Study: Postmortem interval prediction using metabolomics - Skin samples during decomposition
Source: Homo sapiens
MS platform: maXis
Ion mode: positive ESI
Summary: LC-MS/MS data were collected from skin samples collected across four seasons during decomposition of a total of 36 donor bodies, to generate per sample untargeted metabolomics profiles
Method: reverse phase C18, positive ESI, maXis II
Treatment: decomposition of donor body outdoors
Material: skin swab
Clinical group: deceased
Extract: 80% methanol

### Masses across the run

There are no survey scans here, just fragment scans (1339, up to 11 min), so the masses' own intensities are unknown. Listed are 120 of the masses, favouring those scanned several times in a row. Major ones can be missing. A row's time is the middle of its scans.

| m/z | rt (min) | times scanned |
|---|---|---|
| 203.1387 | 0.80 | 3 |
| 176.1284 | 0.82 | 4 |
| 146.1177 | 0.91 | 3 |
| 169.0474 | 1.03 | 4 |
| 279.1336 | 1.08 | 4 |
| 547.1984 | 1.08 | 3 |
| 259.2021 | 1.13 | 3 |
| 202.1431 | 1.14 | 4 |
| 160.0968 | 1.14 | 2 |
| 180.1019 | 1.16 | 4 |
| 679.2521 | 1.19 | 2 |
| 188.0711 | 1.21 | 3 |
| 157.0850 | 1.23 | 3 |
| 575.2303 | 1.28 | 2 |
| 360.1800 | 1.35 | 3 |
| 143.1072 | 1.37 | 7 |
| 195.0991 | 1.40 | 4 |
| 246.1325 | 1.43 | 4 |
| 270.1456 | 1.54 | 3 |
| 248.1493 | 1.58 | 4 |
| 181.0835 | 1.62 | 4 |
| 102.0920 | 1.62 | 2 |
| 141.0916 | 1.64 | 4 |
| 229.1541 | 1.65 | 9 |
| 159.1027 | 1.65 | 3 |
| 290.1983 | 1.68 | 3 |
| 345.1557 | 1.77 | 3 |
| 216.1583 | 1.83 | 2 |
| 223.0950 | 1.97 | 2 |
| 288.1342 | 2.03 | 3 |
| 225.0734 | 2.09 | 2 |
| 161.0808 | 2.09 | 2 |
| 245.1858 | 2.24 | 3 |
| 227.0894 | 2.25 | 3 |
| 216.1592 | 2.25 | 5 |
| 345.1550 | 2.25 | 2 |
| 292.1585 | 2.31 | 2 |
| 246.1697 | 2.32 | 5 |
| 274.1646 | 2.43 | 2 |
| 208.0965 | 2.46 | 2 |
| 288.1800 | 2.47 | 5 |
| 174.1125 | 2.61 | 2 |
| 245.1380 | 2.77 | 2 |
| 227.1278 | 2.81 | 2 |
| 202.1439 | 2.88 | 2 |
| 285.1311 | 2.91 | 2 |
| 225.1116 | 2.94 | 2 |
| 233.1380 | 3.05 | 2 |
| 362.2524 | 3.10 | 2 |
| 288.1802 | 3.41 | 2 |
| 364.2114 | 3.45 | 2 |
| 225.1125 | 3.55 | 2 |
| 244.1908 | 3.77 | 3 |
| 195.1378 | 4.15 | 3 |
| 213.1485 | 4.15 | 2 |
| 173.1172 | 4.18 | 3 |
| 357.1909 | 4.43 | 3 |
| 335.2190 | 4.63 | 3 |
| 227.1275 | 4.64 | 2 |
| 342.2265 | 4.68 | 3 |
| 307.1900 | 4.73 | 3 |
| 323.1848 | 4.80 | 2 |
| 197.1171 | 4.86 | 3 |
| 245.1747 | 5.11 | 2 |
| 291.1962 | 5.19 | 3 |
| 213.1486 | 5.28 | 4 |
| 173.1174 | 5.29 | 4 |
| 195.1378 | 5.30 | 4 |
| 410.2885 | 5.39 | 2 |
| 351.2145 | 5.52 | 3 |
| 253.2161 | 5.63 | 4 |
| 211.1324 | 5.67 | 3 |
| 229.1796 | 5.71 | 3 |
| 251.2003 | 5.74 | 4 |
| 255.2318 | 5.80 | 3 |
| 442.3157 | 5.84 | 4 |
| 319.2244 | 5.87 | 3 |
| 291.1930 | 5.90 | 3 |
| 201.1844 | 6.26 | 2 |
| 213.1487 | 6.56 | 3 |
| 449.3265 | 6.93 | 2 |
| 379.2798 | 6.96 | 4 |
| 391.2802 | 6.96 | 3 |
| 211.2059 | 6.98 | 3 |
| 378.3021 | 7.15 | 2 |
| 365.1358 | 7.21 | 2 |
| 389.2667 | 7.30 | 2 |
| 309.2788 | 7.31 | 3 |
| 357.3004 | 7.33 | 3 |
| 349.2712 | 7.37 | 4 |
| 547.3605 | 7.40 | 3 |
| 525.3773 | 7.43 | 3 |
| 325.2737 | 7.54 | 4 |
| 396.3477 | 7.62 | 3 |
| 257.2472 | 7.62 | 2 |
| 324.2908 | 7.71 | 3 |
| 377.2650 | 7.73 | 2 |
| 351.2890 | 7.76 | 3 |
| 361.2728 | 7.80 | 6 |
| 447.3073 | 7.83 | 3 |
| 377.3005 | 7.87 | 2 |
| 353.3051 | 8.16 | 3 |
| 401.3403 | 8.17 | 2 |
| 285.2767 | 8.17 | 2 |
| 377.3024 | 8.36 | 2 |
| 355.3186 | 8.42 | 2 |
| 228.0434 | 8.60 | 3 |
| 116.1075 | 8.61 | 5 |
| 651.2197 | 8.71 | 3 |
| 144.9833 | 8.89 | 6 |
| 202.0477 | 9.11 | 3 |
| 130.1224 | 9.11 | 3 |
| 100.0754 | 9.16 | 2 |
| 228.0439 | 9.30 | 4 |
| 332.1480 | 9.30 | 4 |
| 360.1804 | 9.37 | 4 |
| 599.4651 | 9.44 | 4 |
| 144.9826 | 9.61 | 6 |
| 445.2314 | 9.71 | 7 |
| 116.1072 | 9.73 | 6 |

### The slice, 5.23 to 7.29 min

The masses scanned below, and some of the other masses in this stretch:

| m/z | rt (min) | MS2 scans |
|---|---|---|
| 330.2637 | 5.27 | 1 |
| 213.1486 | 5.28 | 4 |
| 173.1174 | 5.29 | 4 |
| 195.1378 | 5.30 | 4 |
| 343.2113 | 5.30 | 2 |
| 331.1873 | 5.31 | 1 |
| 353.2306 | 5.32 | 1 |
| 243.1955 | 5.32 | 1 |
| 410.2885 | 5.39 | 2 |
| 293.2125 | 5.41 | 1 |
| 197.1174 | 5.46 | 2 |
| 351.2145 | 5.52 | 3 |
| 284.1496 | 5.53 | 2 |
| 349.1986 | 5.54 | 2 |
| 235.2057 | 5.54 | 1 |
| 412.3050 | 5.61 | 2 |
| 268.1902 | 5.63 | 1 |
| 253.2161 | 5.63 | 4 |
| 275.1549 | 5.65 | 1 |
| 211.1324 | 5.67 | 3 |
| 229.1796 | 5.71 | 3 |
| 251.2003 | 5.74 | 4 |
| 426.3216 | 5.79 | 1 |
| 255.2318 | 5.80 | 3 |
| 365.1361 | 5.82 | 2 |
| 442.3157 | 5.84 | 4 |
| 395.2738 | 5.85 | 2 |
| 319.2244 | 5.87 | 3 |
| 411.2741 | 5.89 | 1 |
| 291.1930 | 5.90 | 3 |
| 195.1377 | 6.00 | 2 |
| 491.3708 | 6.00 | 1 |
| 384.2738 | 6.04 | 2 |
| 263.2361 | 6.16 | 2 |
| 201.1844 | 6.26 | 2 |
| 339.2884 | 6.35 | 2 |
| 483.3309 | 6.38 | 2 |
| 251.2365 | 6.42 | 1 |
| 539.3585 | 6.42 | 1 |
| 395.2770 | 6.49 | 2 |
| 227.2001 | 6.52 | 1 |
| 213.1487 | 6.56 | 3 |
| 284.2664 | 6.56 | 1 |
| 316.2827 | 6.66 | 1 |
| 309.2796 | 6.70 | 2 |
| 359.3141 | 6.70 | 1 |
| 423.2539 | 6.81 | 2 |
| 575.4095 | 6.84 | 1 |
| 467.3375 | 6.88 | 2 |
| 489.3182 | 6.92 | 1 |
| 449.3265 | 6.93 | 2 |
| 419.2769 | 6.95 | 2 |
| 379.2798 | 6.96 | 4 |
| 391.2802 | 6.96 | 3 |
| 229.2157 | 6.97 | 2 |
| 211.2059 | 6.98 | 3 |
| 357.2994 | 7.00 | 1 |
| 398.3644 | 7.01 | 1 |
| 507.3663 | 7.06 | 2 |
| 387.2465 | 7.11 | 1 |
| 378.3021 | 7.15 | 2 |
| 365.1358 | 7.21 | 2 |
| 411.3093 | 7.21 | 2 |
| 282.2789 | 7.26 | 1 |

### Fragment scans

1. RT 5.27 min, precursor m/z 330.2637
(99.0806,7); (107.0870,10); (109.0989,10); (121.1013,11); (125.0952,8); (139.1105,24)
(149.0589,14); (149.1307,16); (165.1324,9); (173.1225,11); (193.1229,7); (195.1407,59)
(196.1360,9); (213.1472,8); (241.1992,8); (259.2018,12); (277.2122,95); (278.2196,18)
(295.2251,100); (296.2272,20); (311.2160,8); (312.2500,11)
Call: Likely formula C18H32O4 ([M+NH4]+, ion C18H36NO4+). Much of the strong signal is not assigned to this ion.

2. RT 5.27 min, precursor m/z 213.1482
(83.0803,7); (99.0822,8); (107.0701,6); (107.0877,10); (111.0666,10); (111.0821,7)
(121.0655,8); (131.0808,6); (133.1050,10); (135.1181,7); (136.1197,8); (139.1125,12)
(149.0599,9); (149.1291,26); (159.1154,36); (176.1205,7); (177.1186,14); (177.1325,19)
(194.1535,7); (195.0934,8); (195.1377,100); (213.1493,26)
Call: Likely formula C12H20O3 ([M+H]+, ion C12H21O3+). (p = 0.75).
Peak formulas, by exact mass:
  m/z 99.0822 C6H11O+
  m/z 107.0701 C4H11O3+
  m/z 111.0821 C7H11O+
  m/z 135.1181 C10H15+ (C2H6O3 lost)
  m/z 139.1125 C9H15O+ (C3H6O2 lost)
  m/z 159.1154 C12H15+ (3 H2O lost)
  m/z 195.1377 C12H19O2+ (H2O lost)
  m/z 213.1493 precursor

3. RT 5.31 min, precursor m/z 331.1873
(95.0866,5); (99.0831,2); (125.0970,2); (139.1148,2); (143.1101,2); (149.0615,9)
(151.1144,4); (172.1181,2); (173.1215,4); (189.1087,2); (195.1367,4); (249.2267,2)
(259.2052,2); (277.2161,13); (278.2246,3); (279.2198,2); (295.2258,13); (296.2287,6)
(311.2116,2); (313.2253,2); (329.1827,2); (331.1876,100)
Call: Tentative composition C20H27O4+. This scan alone may not settle the call.

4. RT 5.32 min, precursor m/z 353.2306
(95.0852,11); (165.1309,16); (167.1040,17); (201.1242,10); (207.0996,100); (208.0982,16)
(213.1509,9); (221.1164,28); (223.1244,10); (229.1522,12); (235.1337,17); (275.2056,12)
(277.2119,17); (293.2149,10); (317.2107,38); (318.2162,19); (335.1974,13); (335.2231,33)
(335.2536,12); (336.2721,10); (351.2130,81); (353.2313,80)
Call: Tentative composition C20H33O5+. (p = 0.85).
Peak formulas, by exact mass:
  m/z 95.0852 C7H11+
  m/z 207.0996 C12H15O3+
  m/z 213.1509 C12H21O3+
  m/z 221.1164 C13H17O3+
  m/z 235.1337 C14H19O3+
  m/z 317.2107 C20H29O3+ (2 H2O lost)
  m/z 335.2231 C20H31O4+ (H2O lost)
  m/z 353.2313 precursor

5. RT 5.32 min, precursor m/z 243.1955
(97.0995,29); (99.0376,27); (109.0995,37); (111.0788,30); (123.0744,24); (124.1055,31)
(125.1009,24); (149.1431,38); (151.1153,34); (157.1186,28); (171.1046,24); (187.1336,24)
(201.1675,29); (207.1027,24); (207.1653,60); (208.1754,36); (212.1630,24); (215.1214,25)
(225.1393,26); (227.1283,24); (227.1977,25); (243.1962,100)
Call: Tentative composition C14H27O3+. This scan alone may not settle the call. Much of the strong signal is not assigned to this ion.

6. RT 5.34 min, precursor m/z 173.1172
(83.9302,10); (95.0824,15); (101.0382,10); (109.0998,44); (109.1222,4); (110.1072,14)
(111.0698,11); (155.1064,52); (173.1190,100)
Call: Likely formula C9H16O3 ([M+H]+, ion C9H17O3+). This scan alone may not settle the call. (p = 0.80).
Peak formulas, by exact mass:
  m/z 109.0998 C8H13+ (CH2O2 + H2O lost)
  m/z 155.1064 C9H15O2+ (H2O lost)
  m/z 173.1190 precursor

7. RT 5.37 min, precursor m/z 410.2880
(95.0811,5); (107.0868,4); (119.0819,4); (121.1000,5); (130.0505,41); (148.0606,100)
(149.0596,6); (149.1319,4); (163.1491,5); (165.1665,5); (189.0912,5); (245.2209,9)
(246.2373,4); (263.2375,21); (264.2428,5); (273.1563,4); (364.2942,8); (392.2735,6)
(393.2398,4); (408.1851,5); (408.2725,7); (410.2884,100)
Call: Likely formula C23H39NO5 ([M+H]+, ion C23H40NO5+). (p = 0.98). Class: Carboxylic acids and derivatives.
Peak formulas, by exact mass:
  m/z 107.0868 C8H11+
  m/z 121.1000 C9H13+
  m/z 130.0505 C5H8NO3+
  m/z 148.0606 C5H10NO4+
  m/z 149.0596 C9H9O2+
  m/z 163.1491 C12H19+
  m/z 189.0912 C12H13O2+
  m/z 263.2375 C18H31O+
  m/z 410.2884 precursor

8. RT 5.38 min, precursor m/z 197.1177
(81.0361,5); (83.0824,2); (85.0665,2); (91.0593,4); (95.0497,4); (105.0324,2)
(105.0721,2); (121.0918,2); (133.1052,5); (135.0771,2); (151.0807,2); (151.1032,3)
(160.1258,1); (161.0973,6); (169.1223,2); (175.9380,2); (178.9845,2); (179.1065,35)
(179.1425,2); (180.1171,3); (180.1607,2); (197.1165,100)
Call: Likely formula C11H16O3 ([M+H]+, ion C11H17O3+). (p = 0.86).
Peak formulas, by exact mass:
  m/z 85.0665 C5H9O+
  m/z 95.0497 C6H7O+
  m/z 105.0324 C7H5O+
  m/z 161.0973 C11H13O+ (2 H2O lost)
  m/z 169.1223 C10H17O2+ (CO lost)
  m/z 179.1065 C11H15O2+ (H2O lost)
  m/z 197.1165 precursor
Ranked candidates for C11H16O3 [M+H]+:
  CC1(C)CC(O)CC2(C)OC1=CC2=O 0.10
  Loliolide, CC1(C)CC(O)CC2(C)OC(=O)C=C12 0.10
  CC1=CC(=O)C2(C)CC(O)CC2(C)O1 0.05
  not listed 0.75

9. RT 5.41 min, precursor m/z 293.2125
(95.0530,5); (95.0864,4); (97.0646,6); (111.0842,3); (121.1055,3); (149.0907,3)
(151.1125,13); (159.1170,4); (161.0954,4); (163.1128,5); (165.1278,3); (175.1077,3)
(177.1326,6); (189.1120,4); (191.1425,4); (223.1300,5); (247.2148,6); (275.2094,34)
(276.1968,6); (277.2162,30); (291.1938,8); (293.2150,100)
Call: Low-mass fragments fit 95.0864 C7H11+.

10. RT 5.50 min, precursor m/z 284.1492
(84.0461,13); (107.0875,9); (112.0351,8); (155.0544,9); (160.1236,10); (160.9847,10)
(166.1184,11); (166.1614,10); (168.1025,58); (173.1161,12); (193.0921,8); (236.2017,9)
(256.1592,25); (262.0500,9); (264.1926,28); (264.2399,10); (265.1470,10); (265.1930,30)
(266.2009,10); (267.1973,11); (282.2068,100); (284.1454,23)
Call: Low-mass fragments fit 84.0461 C4H6NO+.

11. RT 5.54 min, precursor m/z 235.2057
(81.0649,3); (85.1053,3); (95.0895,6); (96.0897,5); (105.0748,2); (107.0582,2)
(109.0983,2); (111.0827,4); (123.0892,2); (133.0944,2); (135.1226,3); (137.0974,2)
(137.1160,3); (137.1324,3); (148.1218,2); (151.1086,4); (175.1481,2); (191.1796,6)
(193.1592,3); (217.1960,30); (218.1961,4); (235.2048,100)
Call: Tentative composition C16H27O+. (p = 0.81).
Peak formulas, by exact mass:
  m/z 137.0974 C9H13O+ (C7H14 lost)
  m/z 137.1324 C10H17+ (C6H10O lost)
  m/z 175.1481 C13H19+ (C3H8O lost)
  m/z 191.1796 C14H23+ (C2H4O lost)
  m/z 193.1592 C13H21O+ (C3H6 lost)
  m/z 217.1960 C16H25+ (H2O lost)
  m/z 235.2048 precursor
Ranked candidates for C16H26O [M+H]+:
  CC1CC(C)(C)C2=C(CC3(C)OC3C2)C1(C)C 0.15
  CC(C)C1OC2CCCCC2C2=CCCCC21 0.12
  CCCC1OC2CCCCC2C2=CCCCC21 0.09
  C=C1CCC2C1(C)CCC1(CO1)C(C)C2(C)C 0.05
  not listed 0.59

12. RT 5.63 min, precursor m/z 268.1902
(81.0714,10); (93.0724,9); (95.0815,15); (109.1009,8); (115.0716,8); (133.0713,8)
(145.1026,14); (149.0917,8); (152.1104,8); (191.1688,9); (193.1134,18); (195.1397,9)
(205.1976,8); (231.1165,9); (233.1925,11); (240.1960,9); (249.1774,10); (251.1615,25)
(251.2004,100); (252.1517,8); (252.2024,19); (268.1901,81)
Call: Tentative composition C15H26NO3+.

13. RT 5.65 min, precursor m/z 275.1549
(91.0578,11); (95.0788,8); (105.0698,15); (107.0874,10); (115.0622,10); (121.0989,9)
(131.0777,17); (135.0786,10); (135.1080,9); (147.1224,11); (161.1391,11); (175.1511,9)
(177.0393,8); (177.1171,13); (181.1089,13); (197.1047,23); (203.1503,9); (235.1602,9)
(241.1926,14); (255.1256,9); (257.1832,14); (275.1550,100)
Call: Low-mass fragments fit 161.1391 C6H17N4O+, 107.0874 C8H11+.

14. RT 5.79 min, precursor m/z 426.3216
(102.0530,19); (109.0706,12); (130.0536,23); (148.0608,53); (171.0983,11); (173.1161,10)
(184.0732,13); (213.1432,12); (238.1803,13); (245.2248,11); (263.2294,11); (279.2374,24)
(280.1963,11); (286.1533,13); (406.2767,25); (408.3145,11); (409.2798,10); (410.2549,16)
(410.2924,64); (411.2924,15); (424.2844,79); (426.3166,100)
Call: Tentative composition C24H44NO5+.

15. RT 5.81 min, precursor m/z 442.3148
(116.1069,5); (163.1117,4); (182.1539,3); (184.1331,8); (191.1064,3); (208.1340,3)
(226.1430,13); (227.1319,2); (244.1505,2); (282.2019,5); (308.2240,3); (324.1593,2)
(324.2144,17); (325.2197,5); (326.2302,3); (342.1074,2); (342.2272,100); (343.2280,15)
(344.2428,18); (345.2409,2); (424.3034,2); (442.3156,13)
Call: Ion C24H44NO6+; neutral C24H43NO6, RDBE 4; structure open.
Peak formulas, by exact mass:
  m/z 116.1069 C6H14NO+
  m/z 184.1331 C10H18NO2+
  m/z 226.1430 C12H20NO3+
  m/z 324.2144 C18H30NO4+
  m/z 342.2272 C18H32NO5+
  m/z 344.2428 C18H34NO5+ (C6H10O lost)
  m/z 442.3156 precursor

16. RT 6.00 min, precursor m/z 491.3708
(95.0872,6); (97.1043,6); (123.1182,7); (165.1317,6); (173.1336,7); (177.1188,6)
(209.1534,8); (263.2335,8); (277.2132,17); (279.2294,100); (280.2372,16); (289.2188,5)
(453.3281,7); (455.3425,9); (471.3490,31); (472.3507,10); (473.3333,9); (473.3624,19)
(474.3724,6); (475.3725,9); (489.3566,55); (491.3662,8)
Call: Candidate ion formulas, none certain: C28H52NaO5+ 0.09. Losses from the precursor: H2O to 473.3624. Low-mass fragments fit 123.1182 C9H15+, 95.0872 C7H11+.

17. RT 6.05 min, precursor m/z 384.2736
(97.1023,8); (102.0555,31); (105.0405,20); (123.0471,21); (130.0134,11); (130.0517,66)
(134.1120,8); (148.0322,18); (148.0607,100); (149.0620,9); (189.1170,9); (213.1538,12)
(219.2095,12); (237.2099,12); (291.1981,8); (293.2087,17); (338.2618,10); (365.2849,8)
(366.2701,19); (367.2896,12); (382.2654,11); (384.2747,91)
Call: The ion is C21H38NO5+. (p = 0.98). Class: Carboxylic acids and derivatives.
Peak formulas, by exact mass:
  m/z 97.1023 C7H13+
  m/z 102.0555 C4H8NO2+
  m/z 130.0134 C4H4NO4+
  m/z 130.0517 C5H8NO3+
  m/z 148.0607 C5H10NO4+
  m/z 219.2095 C16H27+
  m/z 291.1981 C18H27O3+
  m/z 293.2087 C18H29O3+ (C3H9NO2 lost)
  m/z 384.2747 precursor

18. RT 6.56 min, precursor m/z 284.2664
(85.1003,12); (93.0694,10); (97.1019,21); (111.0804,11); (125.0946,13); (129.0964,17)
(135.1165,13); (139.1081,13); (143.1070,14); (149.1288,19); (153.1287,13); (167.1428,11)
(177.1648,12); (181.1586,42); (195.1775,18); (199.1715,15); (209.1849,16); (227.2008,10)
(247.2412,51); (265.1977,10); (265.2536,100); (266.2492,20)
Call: Low-mass fragments fit 85.1003 C6H13+.

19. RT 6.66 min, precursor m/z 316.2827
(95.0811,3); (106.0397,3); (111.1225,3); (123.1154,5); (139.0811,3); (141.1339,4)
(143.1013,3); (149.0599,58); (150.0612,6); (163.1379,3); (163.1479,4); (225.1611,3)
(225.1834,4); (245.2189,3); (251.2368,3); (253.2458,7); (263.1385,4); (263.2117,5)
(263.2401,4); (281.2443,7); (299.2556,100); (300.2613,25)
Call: Tentative composition C18H38NO3+. (p = 0.66).
Peak formulas, by exact mass:
  m/z 123.1154 C9H15+
  m/z 299.2556 C18H35O3+ (NH3 lost)
Ranked candidates for C18H34O3 [M+NH4]+:
  FA 18:1+1O, CCCCCCCCC1OC1CCCCCCCC(=O)O 0.32
  12-Oxooctadecanoic acid, CCCCCCC(=O)CCCCCCCCCCC(=O)O 0.07
  10-Oxooctadecanoic acid, CCCCCCCCC(=O)CCCCCCCCC(=O)O 0.05
  not listed 0.56

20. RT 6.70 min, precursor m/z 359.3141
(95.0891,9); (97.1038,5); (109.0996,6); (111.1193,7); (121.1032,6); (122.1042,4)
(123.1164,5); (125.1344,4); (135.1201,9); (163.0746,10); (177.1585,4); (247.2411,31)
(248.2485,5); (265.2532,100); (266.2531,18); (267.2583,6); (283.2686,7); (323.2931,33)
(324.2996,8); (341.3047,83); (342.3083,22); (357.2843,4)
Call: Likely formula C21H42O4 ([M+H]+, ion C21H43O4+). (p = 0.93). Class: Fatty Acyls.
Peak formulas, by exact mass:
  m/z 109.0996 C8H13+
  m/z 123.1164 C9H15+
  m/z 247.2411 C18H31+
  m/z 265.2532 C18H33O+
  m/z 323.2931 C21H39O2+ (2 H2O lost)
  m/z 341.3047 C21H41O3+ (H2O lost)

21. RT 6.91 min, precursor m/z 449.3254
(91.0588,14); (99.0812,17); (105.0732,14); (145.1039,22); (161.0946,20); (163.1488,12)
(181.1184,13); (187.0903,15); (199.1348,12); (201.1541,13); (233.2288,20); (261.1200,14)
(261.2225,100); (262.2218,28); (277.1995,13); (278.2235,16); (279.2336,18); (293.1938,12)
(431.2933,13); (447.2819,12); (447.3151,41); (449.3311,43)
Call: Low-mass fragments fit 163.1488 C12H19+.

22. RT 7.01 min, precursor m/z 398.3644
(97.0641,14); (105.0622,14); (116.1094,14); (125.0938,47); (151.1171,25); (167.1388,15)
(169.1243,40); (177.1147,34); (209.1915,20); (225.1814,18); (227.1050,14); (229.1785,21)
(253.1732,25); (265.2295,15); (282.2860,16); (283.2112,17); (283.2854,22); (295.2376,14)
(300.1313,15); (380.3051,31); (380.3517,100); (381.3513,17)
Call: Low-mass fragments fit 169.1243 C10H17O2+.

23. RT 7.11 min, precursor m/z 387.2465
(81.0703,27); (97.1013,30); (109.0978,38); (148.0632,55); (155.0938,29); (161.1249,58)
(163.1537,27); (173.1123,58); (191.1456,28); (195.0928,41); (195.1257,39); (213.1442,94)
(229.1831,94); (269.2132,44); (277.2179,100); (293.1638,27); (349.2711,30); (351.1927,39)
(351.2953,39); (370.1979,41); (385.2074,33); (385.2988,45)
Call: Low-mass fragments fit 163.1537 C6H19N4O+, 97.1013 C7H13+, 81.0703 C6H9+.

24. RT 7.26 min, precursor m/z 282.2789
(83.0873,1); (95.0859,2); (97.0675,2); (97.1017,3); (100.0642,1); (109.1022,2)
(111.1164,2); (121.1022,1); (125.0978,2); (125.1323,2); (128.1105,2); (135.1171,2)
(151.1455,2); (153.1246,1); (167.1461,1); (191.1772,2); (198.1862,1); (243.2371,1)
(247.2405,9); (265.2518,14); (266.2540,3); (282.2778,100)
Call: The ion is C18H36NO+. (p = 0.99).
Peak formulas, by exact mass:
  m/z 83.0873 C6H11+
  m/z 95.0859 C7H11+
  m/z 97.1017 C7H13+
  m/z 109.1022 C8H13+
  m/z 111.1164 C8H15+
  m/z 121.1022 C9H13+
  m/z 125.0978 C8H13O+
  m/z 125.1323 C9H17+
  m/z 135.1171 C10H15+
  m/z 198.1862 C12H24NO+ (C6H12 lost)
  m/z 247.2405 C18H31+ (H2O + NH3 lost)
  m/z 265.2518 C18H33O+ (NH3 lost)
  m/z 282.2778 precursor

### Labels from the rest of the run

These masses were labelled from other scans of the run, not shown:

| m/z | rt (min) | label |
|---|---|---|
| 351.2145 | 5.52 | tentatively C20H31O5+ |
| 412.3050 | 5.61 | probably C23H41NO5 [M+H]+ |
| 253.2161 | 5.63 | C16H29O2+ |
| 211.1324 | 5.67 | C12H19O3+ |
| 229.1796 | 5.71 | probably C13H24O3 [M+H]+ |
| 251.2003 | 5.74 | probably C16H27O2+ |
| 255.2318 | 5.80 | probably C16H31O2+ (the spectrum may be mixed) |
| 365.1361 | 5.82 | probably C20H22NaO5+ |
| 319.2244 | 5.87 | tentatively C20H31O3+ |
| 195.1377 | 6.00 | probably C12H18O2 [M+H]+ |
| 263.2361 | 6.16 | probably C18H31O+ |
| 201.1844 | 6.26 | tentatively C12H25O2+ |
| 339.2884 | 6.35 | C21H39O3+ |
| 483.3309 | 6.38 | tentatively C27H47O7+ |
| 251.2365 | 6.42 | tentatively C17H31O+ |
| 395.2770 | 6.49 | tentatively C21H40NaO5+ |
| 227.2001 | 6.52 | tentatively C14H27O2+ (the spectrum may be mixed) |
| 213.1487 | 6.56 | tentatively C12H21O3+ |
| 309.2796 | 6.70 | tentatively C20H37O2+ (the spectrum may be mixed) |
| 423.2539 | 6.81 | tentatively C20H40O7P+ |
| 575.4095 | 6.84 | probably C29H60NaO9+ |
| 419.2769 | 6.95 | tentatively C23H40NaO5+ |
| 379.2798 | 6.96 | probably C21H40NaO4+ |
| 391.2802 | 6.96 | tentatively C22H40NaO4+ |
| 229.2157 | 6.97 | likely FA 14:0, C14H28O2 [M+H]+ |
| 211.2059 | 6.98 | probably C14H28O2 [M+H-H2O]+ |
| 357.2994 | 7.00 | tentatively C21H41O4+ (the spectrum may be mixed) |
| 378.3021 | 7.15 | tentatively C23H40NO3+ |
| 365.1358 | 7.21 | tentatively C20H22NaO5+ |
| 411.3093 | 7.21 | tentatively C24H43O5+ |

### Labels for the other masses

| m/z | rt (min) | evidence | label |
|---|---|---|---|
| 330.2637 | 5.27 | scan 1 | probably C18H32O4 [M+NH4]+ (the spectrum may be mixed) |
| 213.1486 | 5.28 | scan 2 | probably C12H20O3 [M+H]+ |
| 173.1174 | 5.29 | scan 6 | probably C9H16O3 [M+H]+ |
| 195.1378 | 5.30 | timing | probably [M+H-H2O]+ of the molecule that gives 213.1486 (C12H20O3) |
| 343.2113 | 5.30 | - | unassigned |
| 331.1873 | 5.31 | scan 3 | tentatively C20H27O4+ |
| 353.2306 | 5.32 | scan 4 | tentatively C20H33O5+ |
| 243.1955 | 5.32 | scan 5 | tentatively C14H27O3+ (the spectrum may be mixed) |
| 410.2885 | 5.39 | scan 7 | probably C23H39NO5 [M+H]+ |
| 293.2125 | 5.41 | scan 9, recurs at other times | unassigned (perhaps background, or a peak's tail) |
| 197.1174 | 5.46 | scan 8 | probably C11H16O3 [M+H]+ |
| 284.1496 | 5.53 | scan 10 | unassigned |
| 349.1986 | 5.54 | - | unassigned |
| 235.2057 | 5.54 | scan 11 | tentatively C16H27O+ |
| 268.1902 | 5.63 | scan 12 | tentatively C15H26NO3+ |
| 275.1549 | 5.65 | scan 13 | unassigned |
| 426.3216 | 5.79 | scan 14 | tentatively C24H44NO5+ |
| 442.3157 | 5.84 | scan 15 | C24H44NO6+ |
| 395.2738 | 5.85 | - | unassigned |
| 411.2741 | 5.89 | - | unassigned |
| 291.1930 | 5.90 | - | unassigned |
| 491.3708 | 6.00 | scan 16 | unassigned |
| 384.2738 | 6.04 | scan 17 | C21H38NO5+ |
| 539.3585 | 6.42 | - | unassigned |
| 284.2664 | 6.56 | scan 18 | unassigned |
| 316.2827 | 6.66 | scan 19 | tentatively C18H38NO3+ |
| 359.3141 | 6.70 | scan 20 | probably C21H42O4 [M+H]+ |
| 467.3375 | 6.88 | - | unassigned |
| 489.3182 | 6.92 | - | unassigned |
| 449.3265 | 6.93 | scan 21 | unassigned |
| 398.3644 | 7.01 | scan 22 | unassigned |
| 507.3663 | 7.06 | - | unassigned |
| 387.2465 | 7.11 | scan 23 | unassigned |
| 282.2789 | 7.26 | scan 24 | C18H36NO+ |

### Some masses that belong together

- At 5.28 min, 2 masses probably come from one molecule, C12H20O3: 213.1486 [M+H]+ and 195.1378 [M+H-H2O]+.